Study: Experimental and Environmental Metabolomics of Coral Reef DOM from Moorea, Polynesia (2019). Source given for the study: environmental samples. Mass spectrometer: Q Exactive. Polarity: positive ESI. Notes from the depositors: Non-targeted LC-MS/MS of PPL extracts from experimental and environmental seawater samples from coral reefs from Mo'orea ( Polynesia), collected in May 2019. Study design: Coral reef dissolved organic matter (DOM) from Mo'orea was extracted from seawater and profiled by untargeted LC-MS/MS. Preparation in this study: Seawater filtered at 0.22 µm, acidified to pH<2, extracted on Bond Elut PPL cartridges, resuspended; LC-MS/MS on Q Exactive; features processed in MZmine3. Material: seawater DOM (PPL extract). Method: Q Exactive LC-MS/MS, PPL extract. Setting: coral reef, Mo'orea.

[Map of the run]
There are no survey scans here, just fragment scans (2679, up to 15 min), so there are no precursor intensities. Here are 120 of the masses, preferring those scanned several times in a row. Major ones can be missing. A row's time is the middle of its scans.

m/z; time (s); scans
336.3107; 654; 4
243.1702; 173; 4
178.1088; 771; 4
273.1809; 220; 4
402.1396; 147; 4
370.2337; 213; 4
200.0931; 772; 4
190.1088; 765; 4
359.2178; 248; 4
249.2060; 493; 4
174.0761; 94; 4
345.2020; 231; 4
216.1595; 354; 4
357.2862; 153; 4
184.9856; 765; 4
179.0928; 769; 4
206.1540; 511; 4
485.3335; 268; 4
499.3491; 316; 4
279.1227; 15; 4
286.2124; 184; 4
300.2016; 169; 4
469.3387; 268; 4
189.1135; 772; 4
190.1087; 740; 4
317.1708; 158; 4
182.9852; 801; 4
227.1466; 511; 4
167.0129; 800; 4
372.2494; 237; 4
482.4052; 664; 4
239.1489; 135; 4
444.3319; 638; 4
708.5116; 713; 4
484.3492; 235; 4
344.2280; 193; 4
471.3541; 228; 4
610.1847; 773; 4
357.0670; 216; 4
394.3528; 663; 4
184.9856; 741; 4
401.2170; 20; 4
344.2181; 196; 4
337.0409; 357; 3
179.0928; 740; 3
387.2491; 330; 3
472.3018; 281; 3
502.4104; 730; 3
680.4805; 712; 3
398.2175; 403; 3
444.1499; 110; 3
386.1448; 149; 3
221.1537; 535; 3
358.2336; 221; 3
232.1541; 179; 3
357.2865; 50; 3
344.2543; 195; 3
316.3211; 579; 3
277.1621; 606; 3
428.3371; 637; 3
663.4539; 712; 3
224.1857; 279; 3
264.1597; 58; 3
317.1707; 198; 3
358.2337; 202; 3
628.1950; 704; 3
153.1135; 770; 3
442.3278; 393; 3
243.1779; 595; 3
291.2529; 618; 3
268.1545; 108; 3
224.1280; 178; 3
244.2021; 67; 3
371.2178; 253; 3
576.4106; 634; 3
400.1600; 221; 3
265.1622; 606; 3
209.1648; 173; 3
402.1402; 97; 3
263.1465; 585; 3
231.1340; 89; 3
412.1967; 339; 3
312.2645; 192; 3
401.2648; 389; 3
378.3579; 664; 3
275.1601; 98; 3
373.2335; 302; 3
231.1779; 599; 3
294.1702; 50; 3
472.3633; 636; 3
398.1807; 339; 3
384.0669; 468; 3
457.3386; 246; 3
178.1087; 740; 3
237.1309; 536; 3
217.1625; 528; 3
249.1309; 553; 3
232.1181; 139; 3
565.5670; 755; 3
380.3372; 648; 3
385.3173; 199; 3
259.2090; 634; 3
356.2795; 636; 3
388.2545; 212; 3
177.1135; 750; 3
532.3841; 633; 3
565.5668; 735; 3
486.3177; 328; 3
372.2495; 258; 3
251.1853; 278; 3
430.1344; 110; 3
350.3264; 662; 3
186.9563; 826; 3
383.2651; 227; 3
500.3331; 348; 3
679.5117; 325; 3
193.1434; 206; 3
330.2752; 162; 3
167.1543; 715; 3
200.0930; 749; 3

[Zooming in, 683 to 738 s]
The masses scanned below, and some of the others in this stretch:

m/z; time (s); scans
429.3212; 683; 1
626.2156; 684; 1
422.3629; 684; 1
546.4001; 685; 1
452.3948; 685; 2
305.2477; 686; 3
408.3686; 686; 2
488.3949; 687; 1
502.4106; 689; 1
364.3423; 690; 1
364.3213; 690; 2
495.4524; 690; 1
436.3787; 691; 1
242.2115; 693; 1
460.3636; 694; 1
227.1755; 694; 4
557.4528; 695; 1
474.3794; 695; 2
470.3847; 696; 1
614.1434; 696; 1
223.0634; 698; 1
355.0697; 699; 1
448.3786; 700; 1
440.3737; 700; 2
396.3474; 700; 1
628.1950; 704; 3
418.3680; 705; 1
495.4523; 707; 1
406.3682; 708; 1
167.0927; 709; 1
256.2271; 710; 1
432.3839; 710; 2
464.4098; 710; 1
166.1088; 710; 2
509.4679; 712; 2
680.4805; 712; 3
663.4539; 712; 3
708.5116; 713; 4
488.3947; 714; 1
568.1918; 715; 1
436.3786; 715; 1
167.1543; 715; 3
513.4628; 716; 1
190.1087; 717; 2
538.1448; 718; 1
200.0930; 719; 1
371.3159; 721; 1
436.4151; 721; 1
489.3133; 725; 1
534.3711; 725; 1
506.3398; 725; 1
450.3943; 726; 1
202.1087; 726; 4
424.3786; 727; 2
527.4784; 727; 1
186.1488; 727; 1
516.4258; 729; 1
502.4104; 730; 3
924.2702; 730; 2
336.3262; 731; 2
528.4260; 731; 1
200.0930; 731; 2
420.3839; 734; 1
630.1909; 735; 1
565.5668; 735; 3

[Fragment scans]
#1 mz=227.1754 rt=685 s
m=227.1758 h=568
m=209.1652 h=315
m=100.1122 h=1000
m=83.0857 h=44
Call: Ion formula C12H23N2O2+; adduct and structure open. (p = 1.00).
Assigned peaks: 227.1758 C12H23N2O2+ precursor; 209.1652 C12H21N2O+; 100.1122 C6H14N+; 83.0857 C6H11+

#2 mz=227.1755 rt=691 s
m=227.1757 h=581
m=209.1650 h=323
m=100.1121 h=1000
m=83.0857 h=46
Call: Ion formula C12H23N2O2+; adduct and structure open. (p = 1.00).
Assigned peaks: 227.1757 C12H23N2O2+ precursor; 209.1650 C12H21N2O+; 100.1121 C6H14N+; 83.0857 C6H11+

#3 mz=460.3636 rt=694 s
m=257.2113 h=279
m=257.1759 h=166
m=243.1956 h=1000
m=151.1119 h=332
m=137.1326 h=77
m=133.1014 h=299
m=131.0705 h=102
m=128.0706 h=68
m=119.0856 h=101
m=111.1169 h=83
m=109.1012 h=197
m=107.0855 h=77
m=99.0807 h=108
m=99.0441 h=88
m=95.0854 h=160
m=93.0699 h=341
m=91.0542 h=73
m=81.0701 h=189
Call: Tentative composition C25H50NO6+. (p = 0.72).
Assigned peaks: 257.2113 C15H29O3+; 243.1956 C14H27O3+; 151.1119 C10H15O+; 137.1326 C10H17+; 133.1014 C10H13+; 131.0705 C6H11O3+; 119.0856 C9H11+; 111.1169 C8H15+; 109.1012 C8H13+; 107.0855 C8H11+; 99.0807 C6H11O+; 99.0441 C5H7O2+; 95.0854 C7H11+; 93.0699 C7H9+; 91.0542 C7H7+; 81.0701 C6H9+

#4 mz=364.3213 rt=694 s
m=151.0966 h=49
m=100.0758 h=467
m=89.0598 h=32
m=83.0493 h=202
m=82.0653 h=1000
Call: Ion formula C23H42NO2+; adduct and structure open. (p = 0.99).
Assigned peaks: 100.0758 C5H10NO+; 83.0493 C5H7O+; 82.0653 C5H8N+

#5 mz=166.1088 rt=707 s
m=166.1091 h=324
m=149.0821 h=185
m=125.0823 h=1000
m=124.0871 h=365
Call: Ion formula C7H12N5+; adduct and structure open. (p = 1.00).
Assigned peaks: 166.1091 C7H12N5+ precursor; 149.0821 C7H9N4+; 125.0823 C5H9N4+; 124.0871 C6H10N3+

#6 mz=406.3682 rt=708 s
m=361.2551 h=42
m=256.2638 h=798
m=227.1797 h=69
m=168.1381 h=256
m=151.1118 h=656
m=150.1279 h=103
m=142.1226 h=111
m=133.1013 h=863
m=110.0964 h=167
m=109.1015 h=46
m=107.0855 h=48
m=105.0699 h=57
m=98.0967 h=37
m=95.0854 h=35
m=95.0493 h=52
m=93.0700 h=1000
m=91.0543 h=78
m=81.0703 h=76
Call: Ion formula C26H48NO2+; adduct and structure open. (p = 0.96).
Assigned peaks: 256.2638 C16H34NO+; 168.1381 C10H18NO+; 151.1118 C10H15O+; 150.1279 C10H16N+; 142.1226 C8H16NO+; 133.1013 C10H13+; 110.0964 C7H12N+; 109.1015 C8H13+; 107.0855 C8H11+; 105.0699 C8H9+; 95.0493 C6H7O+; 93.0700 C7H9+; 91.0543 C7H7+; 81.0703 C6H9+

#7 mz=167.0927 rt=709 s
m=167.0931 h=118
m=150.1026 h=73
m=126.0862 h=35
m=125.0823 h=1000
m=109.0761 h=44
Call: Ion C7H11N4O+, likely [M+H]+ of C7H10N4O; structure open. (p = 0.95). Class: Organonitrogen compounds.
Assigned peaks: 167.0931 C7H11N4O+ precursor; 125.0823 C5H9N4+; 109.0761 C6H9N2+
Chance of each structure for C7H10N4O [M+H]+: CC(=O)Nc1nc(C)nc(C)n1 (in silico) 6%; CC(=O)Nc1nnc(C)c(C)n1 (in silico) 5%; N-[6-(methylamino)pyrimidin-4-yl]acetamide, CNc1cc(NC(C)=O)ncn1 4%; other 85%

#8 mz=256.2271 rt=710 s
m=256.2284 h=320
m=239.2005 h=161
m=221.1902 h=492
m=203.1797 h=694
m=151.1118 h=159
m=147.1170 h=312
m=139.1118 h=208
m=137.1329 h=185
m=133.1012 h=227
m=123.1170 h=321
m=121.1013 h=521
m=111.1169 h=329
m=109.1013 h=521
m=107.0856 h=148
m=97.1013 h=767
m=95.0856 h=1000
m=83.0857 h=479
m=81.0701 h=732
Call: Ion formula C15H30NO2+; adduct and structure open. (p = 0.99).
Assigned peaks: 256.2284 C15H30NO2+ precursor; 239.2005 C15H27O2+; 221.1902 C15H25O+; 203.1797 C15H23+; 139.1118 C9H15O+; 137.1329 C10H17+; 133.1012 C10H13+; 123.1170 C9H15+; 121.1013 C9H13+; 111.1169 C8H15+; 109.1013 C8H13+; 107.0856 C8H11+; 97.1013 C7H13+; 95.0856 C7H11+; 83.0857 C6H11+; 81.0701 C6H9+

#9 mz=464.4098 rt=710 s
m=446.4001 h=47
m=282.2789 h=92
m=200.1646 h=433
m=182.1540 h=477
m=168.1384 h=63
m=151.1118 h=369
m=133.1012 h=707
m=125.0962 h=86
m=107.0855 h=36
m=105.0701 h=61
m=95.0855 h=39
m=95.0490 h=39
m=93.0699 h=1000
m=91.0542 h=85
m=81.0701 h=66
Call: Ion C29H54NO3+, likely [M+H]+ of C29H53NO3; structure open. (p = 0.86).
Assigned peaks: 446.4001 C29H52NO2+; 282.2789 C18H36NO+; 200.1646 C11H22NO2+; 182.1540 C11H20NO+; 168.1384 C10H18NO+; 151.1118 C10H15O+; 133.1012 C10H13+; 125.0962 C8H13O+; 105.0701 C8H9+; 93.0699 C7H9+; 91.0542 C7H7+; 81.0701 C6H9+

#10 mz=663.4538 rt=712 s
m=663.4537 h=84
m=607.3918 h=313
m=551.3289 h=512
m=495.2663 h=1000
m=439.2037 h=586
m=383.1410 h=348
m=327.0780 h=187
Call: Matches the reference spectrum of Tris(2,4-di-tert-butylphenyl)phosphate. Formula C42H63O4P, ion [M+H]+, structure CC(C)(C)c1ccc(OP(=O)(Oc2ccc(C(C)(C)C)cc2C(C)(C)C)Oc2ccc(C(C)(C)C)cc2C(C)(C)C)c(C(C)(C)C)c1. Class: Organic phosphoric acids and derivatives.
Assigned peaks: 663.4537 C42H64O4P+ precursor; 607.3918 C38H56O4P+; 551.3289 C34H48O4P+; 495.2663 C30H40O4P+; 439.2037 C26H32O4P+; 383.1410 C22H24O4P+

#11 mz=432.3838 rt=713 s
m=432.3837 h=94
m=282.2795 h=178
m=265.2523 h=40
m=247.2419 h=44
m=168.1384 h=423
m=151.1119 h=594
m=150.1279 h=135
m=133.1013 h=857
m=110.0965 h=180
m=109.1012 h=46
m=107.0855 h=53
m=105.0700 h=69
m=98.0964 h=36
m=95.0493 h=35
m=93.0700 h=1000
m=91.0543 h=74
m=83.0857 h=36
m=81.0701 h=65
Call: Ion formula C28H50NO2+; adduct and structure open. (p = 0.95).
Assigned peaks: 432.3837 C28H50NO2+ precursor; 282.2795 C18H36NO+; 265.2523 C18H33O+; 247.2419 C18H31+; 168.1384 C10H18NO+; 151.1119 C10H15O+; 150.1279 C10H16N+; 133.1013 C10H13+; 110.0965 C7H12N+; 109.1012 C8H13+; 107.0855 C8H11+; 105.0700 C8H9+; 93.0700 C7H9+; 91.0543 C7H7+; 81.0701 C6H9+

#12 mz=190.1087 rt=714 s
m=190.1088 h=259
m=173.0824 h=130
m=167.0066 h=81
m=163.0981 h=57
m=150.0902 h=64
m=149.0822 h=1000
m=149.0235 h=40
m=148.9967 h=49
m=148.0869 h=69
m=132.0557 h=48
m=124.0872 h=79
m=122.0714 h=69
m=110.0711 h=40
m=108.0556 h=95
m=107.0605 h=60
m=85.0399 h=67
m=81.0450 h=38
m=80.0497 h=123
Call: Ion formula C9H12N5+; adduct and structure open. (p = 0.99).
Assigned peaks: 190.1088 C9H12N5+ precursor; 173.0824 C9H9N4+; 163.0981 C8H11N4+; 149.0822 C7H9N4+; 148.0869 C8H10N3+; 132.0557 C7H6N3+; 124.0872 C6H10N3+; 122.0714 C6H8N3+; 108.0556 C5H6N3+; 107.0605 C6H7N2+; 80.0497 C5H6N+

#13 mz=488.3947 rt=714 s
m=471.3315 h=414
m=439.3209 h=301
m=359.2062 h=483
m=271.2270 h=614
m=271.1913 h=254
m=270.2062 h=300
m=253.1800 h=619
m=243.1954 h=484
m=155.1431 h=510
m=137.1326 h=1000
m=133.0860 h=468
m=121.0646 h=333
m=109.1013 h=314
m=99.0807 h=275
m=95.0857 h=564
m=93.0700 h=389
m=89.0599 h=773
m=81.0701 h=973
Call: Ion formula C27H54NO6+; adduct and structure open. (p = 0.94).
Assigned peaks: 271.2270 C16H31O3+; 271.1913 C15H27O4+; 270.2062 C15H28NO3+; 253.1800 C15H25O3+; 243.1954 C14H27O3+; 155.1431 C10H19O+; 137.1326 C10H17+; 121.0646 C8H9O+; 109.1013 C8H13+; 99.0807 C6H11O+; 95.0857 C7H11+; 93.0700 C7H9+; 81.0701 C6H9+

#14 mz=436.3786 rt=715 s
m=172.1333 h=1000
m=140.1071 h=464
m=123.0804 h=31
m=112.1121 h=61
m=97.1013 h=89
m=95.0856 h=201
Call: Ion formula C27H50NO3+; adduct and structure open. (p = 1.00).
Assigned peaks: 172.1333 C9H18NO2+; 140.1071 C8H14NO+; 112.1121 C7H14N+; 97.1013 C7H13+; 95.0856 C7H11+

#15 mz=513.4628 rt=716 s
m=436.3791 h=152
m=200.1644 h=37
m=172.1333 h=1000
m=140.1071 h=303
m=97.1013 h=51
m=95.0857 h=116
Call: Tentative composition C30H61N2O4+. This ion alone may not settle the call. (p = 0.60).
Assigned peaks: 436.3791 C27H50NO3+; 172.1333 C9H18NO2+; 140.1071 C8H14NO+; 97.1013 C7H13+; 95.0857 C7H11+

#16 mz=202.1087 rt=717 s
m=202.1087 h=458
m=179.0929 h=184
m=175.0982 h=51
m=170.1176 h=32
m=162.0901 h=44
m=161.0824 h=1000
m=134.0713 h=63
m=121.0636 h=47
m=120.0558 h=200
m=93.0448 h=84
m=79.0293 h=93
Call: Ion formula C10H12N5+; adduct and structure open. (p = 0.99).
Assigned peaks: 202.1087 C10H12N5+ precursor; 175.0982 C9H11N4+; 161.0824 C8H9N4+; 134.0713 C7H8N3+; 120.0558 C6H6N3+; 93.0448 C5H5N2+; 79.0293 C4H3N2+

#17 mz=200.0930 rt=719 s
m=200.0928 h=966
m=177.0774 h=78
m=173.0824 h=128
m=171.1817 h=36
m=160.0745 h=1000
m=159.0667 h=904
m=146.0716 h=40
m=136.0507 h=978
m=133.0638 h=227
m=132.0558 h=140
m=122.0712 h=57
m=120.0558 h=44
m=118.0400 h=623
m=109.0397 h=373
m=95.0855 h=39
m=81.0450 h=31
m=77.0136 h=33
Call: Ion formula C10H10N5+; adduct and structure open. (p = 0.93).
Assigned peaks: 200.0928 C10H10N5+ precursor; 173.0824 C9H9N4+; 160.0745 C8H8N4+•; 159.0667 C8H7N4+; 146.0716 C8H8N3+; 133.0638 C7H7N3+•; 132.0558 C7H6N3+; 122.0712 C6H8N3+; 120.0558 C6H6N3+; 118.0400 C6H4N3+

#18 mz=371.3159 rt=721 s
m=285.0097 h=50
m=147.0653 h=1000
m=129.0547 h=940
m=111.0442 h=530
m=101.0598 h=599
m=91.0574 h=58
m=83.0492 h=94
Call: Formula C22H42O4, ion [M+H]+. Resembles Di(2-ethylhexyl) adipate (CCCCC(CC)COC(=O)CCCCC(=O)OCC(CC)CCCC) but not peak for peak; possibly an isomer. (Lipids and lipid-like molecules / Fatty Acyls).
Assigned peaks: 147.0653 C6H11O4+; 129.0547 C6H9O3+; 111.0442 C6H7O2+; 101.0598 C5H9O2+; 83.0492 C5H7O+

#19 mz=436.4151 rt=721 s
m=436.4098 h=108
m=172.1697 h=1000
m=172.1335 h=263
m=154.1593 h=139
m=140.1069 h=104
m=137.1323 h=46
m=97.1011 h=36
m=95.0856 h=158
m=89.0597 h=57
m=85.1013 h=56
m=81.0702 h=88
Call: Ion formula C28H54NO2+; adduct and structure open. (p = 0.97).
Assigned peaks: 172.1697 C10H22NO+; 172.1335 C9H18NO2+; 154.1593 C10H20N+; 140.1069 C8H14NO+; 137.1323 C10H17+; 95.0856 C7H11+; 85.1013 C6H13+; 81.0702 C6H9+

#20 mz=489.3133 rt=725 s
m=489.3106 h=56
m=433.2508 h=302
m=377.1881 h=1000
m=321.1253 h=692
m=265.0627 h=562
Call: Ion C29H46O4P+, likely [M+H]+ of C29H45O4P; structure open. (p = 0.95). Class: Organic phosphoric acids and derivatives.
Assigned peaks: 489.3106 C29H46O4P+ precursor; 433.2508 C25H38O4P+; 377.1881 C21H30O4P+; 321.1253 C17H22O4P+; 265.0627 C13H14O4P+

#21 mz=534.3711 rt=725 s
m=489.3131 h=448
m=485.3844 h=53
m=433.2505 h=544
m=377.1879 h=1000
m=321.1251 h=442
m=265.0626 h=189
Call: Best formula C31H52NO4P as [M+H]+; not identified further.
Assigned peaks: 489.3131 C29H46O4P+; 433.2505 C25H38O4P+; 377.1879 C21H30O4P+; 321.1251 C17H22O4P+; 265.0626 C13H14O4P+

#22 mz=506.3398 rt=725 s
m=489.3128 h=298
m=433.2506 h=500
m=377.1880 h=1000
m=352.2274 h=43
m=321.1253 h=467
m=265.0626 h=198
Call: Appears at about the same time as scan 20, and together they fit one molecule, C29H45O4P, as [M+H]+ there and [M+NH4]+ here. Tentatively bis(2,4-ditert-butylphenyl) methyl phosphate, COP(=O)(Oc1ccc(C(C)(C)C)cc1C(C)(C)C)Oc1ccc(C(C)(C)C)cc1C(C)(C)C (C29H45O4P, [M+NH4]+). (p = 0.64).
Assigned peaks: 489.3128 C29H46O4P+; 433.2506 C25H38O4P+; 377.1880 C21H30O4P+; 321.1253 C17H22O4P+; 265.0626 C13H14O4P+
Chance of each structure for C29H45O4P [M+NH4]+: bis(2,4-ditert-butylphenyl) methyl phosphate, COP(=O)(Oc1ccc(C(C)(C)C)cc1C(C)(C)C)Oc1ccc(C(C)(C)C)cc1C(C)(C)C 64%; other 36%

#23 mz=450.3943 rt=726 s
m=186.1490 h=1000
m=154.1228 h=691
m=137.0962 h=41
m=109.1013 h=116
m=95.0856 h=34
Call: Ion formula C28H52NO3+; adduct and structure open. (p = 1.00). Class: Fatty Acyls.
Assigned peaks: 186.1490 C10H20NO2+; 154.1228 C9H16NO+; 137.0962 C9H13O+; 109.1013 C8H13+

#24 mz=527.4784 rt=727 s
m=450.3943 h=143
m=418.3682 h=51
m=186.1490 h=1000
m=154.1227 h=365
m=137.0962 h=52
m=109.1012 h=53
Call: Tentative composition C31H63N2O4+. (p = 0.51).
Assigned peaks: 450.3943 C28H52NO3+; 186.1490 C10H20NO2+; 154.1227 C9H16NO+; 137.0962 C9H13O+; 109.1012 C8H13+

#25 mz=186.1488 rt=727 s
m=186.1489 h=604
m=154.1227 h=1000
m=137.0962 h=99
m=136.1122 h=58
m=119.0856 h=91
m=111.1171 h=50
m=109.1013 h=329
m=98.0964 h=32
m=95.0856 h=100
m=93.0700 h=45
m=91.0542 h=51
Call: Ion C10H20NO2+, likely [M+H]+ of C10H19NO2; structure open. (p = 0.93).
Assigned peaks: 186.1489 C10H20NO2+ precursor; 154.1227 C9H16NO+; 137.0962 C9H13O+; 136.1122 C9H14N+; 119.0856 C9H11+; 111.1171 C8H15+; 109.1013 C8H13+; 95.0856 C7H11+; 93.0700 C7H9+; 91.0542 C7H7+
Chance of each structure for C10H19NO2 [M+H]+: methyl 2-[1-(aminomethyl)cyclohexyl]acetate, COC(=O)CC1(CN)CCCCC1 21%; other 79%

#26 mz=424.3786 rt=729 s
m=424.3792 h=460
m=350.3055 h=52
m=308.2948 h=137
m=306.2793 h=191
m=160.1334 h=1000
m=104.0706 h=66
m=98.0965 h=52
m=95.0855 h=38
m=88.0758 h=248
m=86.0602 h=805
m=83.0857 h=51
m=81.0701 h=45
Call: Ion C26H50NO3+, likely [M+H]+ of C26H49NO3; structure open. (p = 0.73).
Assigned peaks: 424.3792 C26H50NO3+ precursor; 350.3055 C22H40NO2+; 308.2948 C20H38NO+; 306.2793 C20H36NO+; 160.1334 C8H18NO2+; 104.0706 C4H10NO2+; 98.0965 C6H12N+; 88.0758 C4H10NO+; 86.0602 C4H8NO+; 83.0857 C6H11+; 81.0701 C6H9+

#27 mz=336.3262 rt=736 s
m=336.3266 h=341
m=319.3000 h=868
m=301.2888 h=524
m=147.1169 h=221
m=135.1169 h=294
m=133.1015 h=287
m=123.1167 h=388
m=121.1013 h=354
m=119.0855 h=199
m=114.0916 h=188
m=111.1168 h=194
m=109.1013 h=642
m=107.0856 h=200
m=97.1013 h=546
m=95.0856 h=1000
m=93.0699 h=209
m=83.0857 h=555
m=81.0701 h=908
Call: Ion C22H42NO+, likely [M+H]+ of C22H41NO; structure open. (p = 0.95).
Assigned peaks: 336.3266 C22H42NO+ precursor; 319.3000 C22H39O+; 301.2888 C22H37+; 147.1169 C11H15+; 135.1169 C10H15+; 133.1015 C10H13+; 123.1167 C9H15+; 121.1013 C9H13+; 119.0855 C9H11+; 114.0916 C6H12NO+; 111.1168 C8H15+; 109.1013 C8H13+; 107.0856 C8H11+; 97.1013 C7H13+; 95.0856 C7H11+; 93.0699 C7H9+; 83.0857 C6H11+; 81.0701 C6H9+

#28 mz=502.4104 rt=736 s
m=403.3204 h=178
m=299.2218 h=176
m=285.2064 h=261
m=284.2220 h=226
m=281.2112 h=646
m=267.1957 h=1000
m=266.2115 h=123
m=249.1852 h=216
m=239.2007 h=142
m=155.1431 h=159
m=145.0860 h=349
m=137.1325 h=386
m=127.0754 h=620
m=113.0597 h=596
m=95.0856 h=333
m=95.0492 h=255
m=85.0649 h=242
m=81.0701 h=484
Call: Ion formula C28H56NO6+; adduct and structure open. (p = 0.91).
Assigned peaks: 403.3204 C26H43O3+; 299.2218 C17H31O4+; 285.2064 C16H29O4+; 284.2220 C16H30NO3+; 267.1957 C16H27O3+; 266.2115 C16H28NO2+; 249.1852 C16H25O2+; 239.2007 C15H27O2+; 155.1431 C10H19O+; 145.0860 C7H13O3+; 137.1325 C10H17+; 127.0754 C7H11O2+; 113.0597 C6H9O2+; 95.0856 C7H11+; 95.0492 C6H7O+; 85.0649 C5H9O+; 81.0701 C6H9+

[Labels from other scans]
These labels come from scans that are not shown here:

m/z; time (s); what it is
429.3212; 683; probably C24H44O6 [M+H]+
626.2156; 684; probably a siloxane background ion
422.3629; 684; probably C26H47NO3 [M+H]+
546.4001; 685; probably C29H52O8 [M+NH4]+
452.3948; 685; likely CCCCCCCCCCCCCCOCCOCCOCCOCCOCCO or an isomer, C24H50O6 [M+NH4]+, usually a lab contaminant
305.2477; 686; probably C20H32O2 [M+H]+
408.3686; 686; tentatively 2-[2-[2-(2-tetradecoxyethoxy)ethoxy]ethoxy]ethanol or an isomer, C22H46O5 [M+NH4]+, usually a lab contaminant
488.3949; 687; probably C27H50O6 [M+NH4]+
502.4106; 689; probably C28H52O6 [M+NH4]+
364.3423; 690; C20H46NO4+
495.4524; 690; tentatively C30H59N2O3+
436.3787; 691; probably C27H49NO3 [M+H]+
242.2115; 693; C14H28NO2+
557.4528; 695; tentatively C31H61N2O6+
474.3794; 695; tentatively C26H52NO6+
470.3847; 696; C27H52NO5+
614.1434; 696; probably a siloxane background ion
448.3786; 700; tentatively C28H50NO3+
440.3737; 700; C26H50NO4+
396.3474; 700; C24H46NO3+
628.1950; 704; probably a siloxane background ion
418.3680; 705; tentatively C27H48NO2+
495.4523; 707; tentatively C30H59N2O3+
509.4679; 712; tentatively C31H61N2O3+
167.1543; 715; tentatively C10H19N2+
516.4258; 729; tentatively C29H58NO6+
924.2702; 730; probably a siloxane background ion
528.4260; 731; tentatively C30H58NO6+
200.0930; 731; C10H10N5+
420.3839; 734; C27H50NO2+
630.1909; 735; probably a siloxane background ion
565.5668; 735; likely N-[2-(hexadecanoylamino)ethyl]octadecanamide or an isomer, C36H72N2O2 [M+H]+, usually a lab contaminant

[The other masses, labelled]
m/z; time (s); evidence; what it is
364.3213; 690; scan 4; C23H42NO2+
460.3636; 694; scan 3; tentatively C25H50NO6+
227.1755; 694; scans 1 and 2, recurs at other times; C12H23N2O2+ (perhaps background, or a peak's tail)
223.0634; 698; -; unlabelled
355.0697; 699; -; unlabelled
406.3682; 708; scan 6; C26H48NO2+
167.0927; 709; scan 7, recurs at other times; probably C7H10N4O [M+H]+ (perhaps background, or a peak's tail)
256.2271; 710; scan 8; C15H30NO2+
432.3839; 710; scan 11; C28H50NO2+
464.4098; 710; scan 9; probably C29H53NO3 [M+H]+
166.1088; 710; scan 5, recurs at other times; C7H12N5+ (perhaps background, or a peak's tail)
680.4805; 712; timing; probably [M+NH4]+ of the molecule that gives 663.4539 (putatively Tris(2,4-di-tert-butylphenyl)phosphate), usually a lab contaminant
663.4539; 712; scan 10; putatively Tris(2,4-di-tert-butylphenyl)phosphate, C42H63O4P [M+H]+, usually a lab contaminant
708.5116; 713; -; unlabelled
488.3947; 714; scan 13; C27H54NO6+
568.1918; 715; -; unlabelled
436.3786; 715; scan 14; C27H50NO3+
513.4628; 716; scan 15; tentatively C30H61N2O4+
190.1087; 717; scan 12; C9H12N5+
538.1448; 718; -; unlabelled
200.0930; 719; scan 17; C10H10N5+
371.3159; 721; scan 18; tentatively Di(2-ethylhexyl) adipate or an isomer, C22H42O4 [M+H]+, usually a lab contaminant
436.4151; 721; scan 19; C28H54NO2+
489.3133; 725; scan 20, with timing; probably [M+H]+ of the molecule that gives 506.3398 (tentatively bis(2,4-ditert-butylphenyl) methyl phosphate), usually a lab contaminant
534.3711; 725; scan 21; probably C31H52NO4P [M+H]+
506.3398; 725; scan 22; tentatively bis(2,4-ditert-butylphenyl) methyl phosphate, C29H45O4P [M+NH4]+, usually a lab contaminant
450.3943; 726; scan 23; C28H52NO3+
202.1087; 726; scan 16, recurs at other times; C10H12N5+ (perhaps background, or a peak's tail)
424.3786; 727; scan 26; probably C26H49NO3 [M+H]+
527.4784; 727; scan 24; tentatively C31H63N2O4+
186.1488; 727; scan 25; probably C10H19NO2 [M+H]+
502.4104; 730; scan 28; C28H56NO6+
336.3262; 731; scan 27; probably C22H41NO [M+H]+

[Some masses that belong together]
- At 712 s, 2 masses probably come from one molecule, putatively Tris(2,4-di-tert-butylphenyl)phosphate (C42H63O4P), usually a lab contaminant: 663.4539 [M+H]+ and 680.4805 [M+NH4]+.
- At 725 s, 2 masses probably come from one molecule, tentatively bis(2,4-ditert-butylphenyl) methyl phosphate (C29H45O4P), usually a lab contaminant: 506.3398 [M+NH4]+ and 489.3133 [M+H]+.